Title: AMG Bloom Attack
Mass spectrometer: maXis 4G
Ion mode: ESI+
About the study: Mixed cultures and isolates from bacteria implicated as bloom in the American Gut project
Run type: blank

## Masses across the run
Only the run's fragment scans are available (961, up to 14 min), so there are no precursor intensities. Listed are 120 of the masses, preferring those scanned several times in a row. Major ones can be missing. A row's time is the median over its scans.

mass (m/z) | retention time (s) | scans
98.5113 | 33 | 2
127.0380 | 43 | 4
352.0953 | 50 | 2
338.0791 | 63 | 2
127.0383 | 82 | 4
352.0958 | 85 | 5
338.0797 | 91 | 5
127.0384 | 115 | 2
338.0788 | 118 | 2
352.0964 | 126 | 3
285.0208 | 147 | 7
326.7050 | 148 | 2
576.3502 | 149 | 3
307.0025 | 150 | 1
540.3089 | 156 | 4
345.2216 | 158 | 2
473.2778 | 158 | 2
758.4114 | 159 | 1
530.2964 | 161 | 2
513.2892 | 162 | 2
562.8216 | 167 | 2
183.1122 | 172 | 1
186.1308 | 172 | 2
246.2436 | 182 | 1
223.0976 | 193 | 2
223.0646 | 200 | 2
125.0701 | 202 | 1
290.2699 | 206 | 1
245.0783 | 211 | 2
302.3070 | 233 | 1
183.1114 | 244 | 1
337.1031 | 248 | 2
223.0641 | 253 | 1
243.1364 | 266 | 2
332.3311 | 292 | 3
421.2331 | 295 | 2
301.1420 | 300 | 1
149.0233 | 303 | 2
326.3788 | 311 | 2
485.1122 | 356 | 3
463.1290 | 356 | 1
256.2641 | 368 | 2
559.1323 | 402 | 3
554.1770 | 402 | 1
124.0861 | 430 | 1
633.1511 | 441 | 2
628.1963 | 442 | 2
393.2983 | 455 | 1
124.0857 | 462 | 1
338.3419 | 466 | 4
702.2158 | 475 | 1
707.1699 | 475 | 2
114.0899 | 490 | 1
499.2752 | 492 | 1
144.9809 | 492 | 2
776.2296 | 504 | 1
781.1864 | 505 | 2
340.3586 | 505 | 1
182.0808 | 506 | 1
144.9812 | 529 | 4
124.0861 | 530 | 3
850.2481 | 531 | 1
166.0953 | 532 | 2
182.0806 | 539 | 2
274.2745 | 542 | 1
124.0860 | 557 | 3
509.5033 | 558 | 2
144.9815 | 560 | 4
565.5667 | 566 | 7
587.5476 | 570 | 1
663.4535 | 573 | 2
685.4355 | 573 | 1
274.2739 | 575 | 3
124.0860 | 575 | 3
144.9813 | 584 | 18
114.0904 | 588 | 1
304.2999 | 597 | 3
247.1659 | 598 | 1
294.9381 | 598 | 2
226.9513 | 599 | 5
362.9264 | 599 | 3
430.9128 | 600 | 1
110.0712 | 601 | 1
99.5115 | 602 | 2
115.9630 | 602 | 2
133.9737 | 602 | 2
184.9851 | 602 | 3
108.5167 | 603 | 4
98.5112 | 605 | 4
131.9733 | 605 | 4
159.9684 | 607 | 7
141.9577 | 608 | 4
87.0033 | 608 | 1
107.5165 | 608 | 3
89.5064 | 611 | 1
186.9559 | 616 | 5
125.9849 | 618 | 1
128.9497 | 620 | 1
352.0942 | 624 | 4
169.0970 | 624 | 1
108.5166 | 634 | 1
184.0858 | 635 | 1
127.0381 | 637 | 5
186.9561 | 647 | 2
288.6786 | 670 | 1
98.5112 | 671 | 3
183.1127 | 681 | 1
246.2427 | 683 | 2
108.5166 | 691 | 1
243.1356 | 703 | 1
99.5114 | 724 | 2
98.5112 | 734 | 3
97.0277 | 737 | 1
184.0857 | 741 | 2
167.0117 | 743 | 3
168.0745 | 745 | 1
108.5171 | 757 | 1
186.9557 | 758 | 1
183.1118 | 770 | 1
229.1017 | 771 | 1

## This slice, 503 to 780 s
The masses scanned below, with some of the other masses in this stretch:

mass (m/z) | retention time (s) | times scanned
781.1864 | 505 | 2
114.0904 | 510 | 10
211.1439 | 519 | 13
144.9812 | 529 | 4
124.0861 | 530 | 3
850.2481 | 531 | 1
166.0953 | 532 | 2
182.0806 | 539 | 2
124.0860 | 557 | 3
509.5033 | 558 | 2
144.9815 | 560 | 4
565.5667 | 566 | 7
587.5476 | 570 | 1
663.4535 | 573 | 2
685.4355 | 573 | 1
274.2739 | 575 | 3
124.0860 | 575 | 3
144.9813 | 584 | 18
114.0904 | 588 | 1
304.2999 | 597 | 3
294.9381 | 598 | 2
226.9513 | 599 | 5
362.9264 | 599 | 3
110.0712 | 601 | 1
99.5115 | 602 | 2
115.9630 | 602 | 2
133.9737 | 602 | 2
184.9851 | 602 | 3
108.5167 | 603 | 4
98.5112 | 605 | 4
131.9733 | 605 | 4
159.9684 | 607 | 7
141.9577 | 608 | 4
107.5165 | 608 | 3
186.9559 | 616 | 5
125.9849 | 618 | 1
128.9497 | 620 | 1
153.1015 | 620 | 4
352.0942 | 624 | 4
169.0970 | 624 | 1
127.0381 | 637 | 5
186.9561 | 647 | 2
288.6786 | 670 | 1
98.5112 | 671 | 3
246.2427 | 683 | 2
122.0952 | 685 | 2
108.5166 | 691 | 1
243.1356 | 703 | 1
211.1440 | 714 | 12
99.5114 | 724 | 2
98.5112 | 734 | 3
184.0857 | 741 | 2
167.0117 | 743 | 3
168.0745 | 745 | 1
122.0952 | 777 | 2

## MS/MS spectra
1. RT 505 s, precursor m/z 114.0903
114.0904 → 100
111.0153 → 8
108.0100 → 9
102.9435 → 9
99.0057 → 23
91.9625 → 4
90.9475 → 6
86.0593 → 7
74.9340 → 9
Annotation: Neutral losses: C2H4 to 86.0593. Best ion formula, uncertain: C6H12NO+. A better scan would help confirm this.

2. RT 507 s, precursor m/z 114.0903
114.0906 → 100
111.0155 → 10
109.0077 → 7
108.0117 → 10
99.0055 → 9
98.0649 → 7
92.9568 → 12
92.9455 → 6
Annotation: Composition C6H12NO+; not identified further. A better scan would help confirm this.

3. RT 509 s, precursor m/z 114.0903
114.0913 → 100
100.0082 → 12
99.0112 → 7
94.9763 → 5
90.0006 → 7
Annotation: Composition C6H12NO+; not identified further. A better scan would help confirm this.

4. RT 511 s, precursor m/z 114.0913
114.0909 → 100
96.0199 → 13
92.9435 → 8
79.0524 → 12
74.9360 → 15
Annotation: Composition C6H12NO+; not identified further.

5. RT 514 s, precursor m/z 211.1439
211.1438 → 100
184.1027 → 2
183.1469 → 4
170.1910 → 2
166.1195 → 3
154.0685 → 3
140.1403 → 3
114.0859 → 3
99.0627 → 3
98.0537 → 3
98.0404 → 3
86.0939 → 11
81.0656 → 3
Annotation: Composition C11H19N2O2+; not identified further.

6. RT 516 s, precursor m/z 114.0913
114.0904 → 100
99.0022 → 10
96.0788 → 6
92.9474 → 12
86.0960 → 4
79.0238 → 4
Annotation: Neutral losses: CO to 86.0960. C6H12NO+; most likely C6H11NO as [M+H]+. No structure assigned.

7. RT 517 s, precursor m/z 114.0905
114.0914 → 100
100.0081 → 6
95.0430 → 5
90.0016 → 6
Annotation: Best ion formula, uncertain: C6H12NO+. A better scan would help confirm this.

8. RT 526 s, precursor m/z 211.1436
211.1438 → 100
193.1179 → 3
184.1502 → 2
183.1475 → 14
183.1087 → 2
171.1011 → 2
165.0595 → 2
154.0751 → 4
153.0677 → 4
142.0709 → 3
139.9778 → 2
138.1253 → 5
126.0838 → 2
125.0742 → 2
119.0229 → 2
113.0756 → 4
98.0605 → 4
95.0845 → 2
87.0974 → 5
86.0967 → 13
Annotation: Neutral losses: CO to 183.1475. C11H19N2O2+; most likely C11H18N2O2 as [M+H]+. No structure assigned.

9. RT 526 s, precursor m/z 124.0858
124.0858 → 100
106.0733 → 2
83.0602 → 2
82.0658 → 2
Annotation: Best ion formula, uncertain: C6H10N3+.

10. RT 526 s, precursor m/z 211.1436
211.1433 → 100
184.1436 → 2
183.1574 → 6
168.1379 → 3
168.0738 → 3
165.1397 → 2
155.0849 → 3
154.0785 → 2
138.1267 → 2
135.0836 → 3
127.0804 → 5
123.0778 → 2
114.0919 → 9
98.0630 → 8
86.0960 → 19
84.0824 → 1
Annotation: Neutral losses: HNCO to 168.1379. Best ion formula, uncertain: C11H19N2O2+.
Possible structures for C11H18N2O2 [M+H]+ (probability): Cyclo(proline-leucine), CC(C)CC1NC(=O)C2CCCN2C1=O: 0.10; CCCCC1NC(=O)C2CCCN2C1=O: 0.08; something else: 0.82

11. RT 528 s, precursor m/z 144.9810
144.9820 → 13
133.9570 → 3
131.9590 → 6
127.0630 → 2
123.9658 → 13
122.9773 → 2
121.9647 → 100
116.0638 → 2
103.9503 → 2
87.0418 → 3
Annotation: Likely inorganic or metal-containing ion.

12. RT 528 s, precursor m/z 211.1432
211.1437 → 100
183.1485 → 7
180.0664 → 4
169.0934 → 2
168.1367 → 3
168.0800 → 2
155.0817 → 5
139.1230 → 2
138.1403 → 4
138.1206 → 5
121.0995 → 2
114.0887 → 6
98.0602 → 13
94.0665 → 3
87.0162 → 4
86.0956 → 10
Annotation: Neutral losses: CO to 183.1485, HNCO to 168.1367. Best ion formula, uncertain: C11H19N2O2+.
Possible structures for C11H18N2O2 [M+H]+ (probability): CCCCC1NC(=O)C2CCCN2C1=O: 0.17; Cyclo(proline-leucine), CC(C)CC1NC(=O)C2CCCN2C1=O: 0.08; something else: 0.75

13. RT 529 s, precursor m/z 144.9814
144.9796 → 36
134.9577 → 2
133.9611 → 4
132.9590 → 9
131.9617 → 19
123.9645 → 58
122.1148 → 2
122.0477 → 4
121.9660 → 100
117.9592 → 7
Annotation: Likely inorganic or metal-containing ion.

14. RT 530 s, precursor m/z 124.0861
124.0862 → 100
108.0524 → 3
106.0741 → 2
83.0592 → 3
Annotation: Best ion formula, uncertain: C6H10N3+.

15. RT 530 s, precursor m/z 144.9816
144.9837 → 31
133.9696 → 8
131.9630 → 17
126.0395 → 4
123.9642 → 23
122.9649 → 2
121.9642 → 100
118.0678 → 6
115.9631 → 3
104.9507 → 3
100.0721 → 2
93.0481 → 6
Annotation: Likely inorganic or metal-containing ion. A better scan would help confirm this.

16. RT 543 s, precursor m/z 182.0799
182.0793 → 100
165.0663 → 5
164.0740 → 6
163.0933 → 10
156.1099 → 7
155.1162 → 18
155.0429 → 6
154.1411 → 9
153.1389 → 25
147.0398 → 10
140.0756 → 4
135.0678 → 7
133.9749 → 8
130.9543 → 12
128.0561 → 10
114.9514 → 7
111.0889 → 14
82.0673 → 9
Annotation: Composition C9H12NO3+; not identified further. A better scan would help confirm this.

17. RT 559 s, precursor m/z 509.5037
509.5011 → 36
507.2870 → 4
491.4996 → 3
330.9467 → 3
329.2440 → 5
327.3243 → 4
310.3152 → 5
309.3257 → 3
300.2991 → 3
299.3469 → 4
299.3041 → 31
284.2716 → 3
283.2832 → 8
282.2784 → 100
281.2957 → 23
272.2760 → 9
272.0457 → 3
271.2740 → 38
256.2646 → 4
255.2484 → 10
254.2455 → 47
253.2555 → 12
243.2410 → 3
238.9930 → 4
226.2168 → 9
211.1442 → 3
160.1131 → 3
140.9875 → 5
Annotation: C32H65N2O2+; most likely C32H64N2O2 as [M+H]+. No structure assigned. Likely class: Fatty Acyls.
Possible structures for C32H64N2O2 [M+H]+ (probability): N-[2-(tetradecanoylamino)ethyl]hexadecanamide, CCCCCCCCCCCCCCCC(=O)NCCNC(=O)CCCCCCCCCCCCC: 0.50; something else: 0.50

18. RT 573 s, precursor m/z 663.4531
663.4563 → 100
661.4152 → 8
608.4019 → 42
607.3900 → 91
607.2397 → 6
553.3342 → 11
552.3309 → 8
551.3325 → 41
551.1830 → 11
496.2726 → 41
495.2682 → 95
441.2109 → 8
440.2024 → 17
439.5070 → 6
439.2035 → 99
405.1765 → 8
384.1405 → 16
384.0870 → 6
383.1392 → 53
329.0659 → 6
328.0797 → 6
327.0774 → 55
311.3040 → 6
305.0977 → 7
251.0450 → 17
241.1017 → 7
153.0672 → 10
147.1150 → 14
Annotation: C42H63O4P, [M+H]+: Tris(2,4-di-tert-butylphenyl)phosphate or an isomer (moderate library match). CC(C)(C)c1ccc(OP(=O)(Oc2ccc(C(C)(C)C)cc2C(C)(C)C)Oc2ccc(C(C)(C)C)cc2C(C)(C)C)c(C(C)(C)C)c1. Belongs to Organic phosphoric acids and derivatives.

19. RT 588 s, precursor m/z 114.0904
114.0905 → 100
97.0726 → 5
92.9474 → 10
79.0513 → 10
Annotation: Composition C6H12NO+; not identified further. A better scan would help confirm this.

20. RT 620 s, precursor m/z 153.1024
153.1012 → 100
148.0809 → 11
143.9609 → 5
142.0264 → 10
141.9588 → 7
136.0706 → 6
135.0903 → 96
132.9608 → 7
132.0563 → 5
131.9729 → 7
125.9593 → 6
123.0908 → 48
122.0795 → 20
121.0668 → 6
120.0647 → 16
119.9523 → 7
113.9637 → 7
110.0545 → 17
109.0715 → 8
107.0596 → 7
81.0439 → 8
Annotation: C8H13N2O+; most likely C8H12N2O as [M+H]+. No structure assigned.
Possible structures for C8H12N2O [M+H]+ (probability): CCc1cnc(CCO)cn1 (in silico): 0.04; (3,5,6-trimethylpyrazin-2-yl)methanol, Cc1nc(C)c(CO)nc1C: 0.04; Cc1cc(N)c(CCO)cn1 (in silico): 0.04; CCc1cncc(CCO)n1 (in silico): 0.03; something else: 0.85

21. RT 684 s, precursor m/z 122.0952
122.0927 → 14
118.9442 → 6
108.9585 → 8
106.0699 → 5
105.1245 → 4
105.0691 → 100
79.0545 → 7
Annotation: Composition C8H12N+; not identified further. Likely class: Benzene and substituted derivatives.

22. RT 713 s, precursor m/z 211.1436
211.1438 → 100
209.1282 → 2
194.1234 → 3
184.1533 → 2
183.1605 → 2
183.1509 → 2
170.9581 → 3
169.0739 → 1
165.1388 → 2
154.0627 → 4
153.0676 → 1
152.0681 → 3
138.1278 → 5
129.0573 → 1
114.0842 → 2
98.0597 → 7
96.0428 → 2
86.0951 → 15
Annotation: Composition C11H19N2O2+; not identified further. Likely class: Carboxylic acids and derivatives.
Possible structures for C11H18N2O2 [M+H]+ (probability): Cyclo(proline-leucine), CC(C)CC1NC(=O)C2CCCN2C1=O: 0.07; CCCCC1NC(=O)C2CCCN2C1=O: 0.05; something else: 0.88

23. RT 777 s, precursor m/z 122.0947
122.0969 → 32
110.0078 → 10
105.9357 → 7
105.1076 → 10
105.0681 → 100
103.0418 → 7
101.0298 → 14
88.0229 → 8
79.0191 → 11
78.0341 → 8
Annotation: Composition C8H12N+; not identified further.

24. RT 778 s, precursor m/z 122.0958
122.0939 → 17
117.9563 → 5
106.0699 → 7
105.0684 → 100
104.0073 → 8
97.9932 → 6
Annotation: Composition C8H12N+; not identified further. Likely class: Benzene and substituted derivatives.

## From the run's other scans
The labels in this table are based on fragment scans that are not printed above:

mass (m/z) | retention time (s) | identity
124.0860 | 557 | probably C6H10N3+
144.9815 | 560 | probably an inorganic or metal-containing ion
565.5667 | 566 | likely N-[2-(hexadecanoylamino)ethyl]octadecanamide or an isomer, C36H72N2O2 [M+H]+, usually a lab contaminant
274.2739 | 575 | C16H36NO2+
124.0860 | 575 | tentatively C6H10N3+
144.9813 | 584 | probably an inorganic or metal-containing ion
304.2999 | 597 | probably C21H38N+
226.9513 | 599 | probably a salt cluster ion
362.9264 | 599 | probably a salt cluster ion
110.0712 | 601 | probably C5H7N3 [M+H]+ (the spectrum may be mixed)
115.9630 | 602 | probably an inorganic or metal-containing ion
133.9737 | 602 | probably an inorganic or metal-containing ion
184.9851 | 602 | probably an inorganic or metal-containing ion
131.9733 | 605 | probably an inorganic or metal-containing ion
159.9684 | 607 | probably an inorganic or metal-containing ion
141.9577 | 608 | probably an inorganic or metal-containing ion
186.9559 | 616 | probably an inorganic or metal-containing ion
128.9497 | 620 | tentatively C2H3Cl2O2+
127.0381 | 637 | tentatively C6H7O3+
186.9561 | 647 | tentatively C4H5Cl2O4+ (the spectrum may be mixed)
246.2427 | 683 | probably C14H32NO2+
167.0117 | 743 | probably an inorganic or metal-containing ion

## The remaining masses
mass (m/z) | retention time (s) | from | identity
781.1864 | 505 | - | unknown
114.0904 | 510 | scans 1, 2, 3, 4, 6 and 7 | probably C6H11NO [M+H]+
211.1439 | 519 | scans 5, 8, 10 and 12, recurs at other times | probably C11H18N2O2 [M+H]+ (perhaps background, or a peak's tail)
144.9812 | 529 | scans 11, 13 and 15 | probably an inorganic or metal-containing ion
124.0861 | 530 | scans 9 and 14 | tentatively C6H10N3+
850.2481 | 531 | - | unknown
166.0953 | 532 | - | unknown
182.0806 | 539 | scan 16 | probably C9H12NO3+
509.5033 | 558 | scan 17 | probably C32H64N2O2 [M+H]+
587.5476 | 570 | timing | probably [M+Na]+ of the molecule that gives 565.5667 (likely N-[2-(hexadecanoylamino)ethyl]octadecanamide or an isomer), usually a lab contaminant
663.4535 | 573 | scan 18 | tentatively Tris(2,4-di-tert-butylphenyl)phosphate or an isomer, C42H63O4P [M+H]+, usually a lab contaminant
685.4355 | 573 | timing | probably [M+Na]+ of the molecule that gives 663.4535 (tentatively Tris(2,4-di-tert-butylphenyl)phosphate or an isomer), usually a lab contaminant
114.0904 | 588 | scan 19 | probably C6H12NO+
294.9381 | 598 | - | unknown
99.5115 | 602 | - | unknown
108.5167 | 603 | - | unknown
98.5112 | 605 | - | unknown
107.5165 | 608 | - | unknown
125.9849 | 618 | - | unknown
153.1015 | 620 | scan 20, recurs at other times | probably C8H12N2O [M+H]+ (perhaps background, or a peak's tail)
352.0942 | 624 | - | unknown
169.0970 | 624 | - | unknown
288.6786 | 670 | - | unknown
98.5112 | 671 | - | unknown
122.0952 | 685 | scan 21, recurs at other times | C8H12N+ (perhaps background, or a peak's tail)
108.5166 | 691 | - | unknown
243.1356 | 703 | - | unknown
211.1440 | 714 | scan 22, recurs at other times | C11H19N2O2+ (perhaps background, or a peak's tail)
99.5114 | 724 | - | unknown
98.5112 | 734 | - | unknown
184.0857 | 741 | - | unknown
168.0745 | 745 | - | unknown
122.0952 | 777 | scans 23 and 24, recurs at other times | C8H12N+ (perhaps background, or a peak's tail)

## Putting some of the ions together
- At 566 s, 2 masses probably come from one molecule, likely N-[2-(hexadecanoylamino)ethyl]octadecanamide or an isomer (C36H72N2O2), usually a lab contaminant: 565.5667 [M+H]+ and 587.5476 [M+Na]+.
- At 573 s, 2 masses probably come from one molecule, tentatively Tris(2,4-di-tert-butylphenyl)phosphate or an isomer (C42H63O4P), usually a lab contaminant: 663.4535 [M+H]+ and 685.4355 [M+Na]+.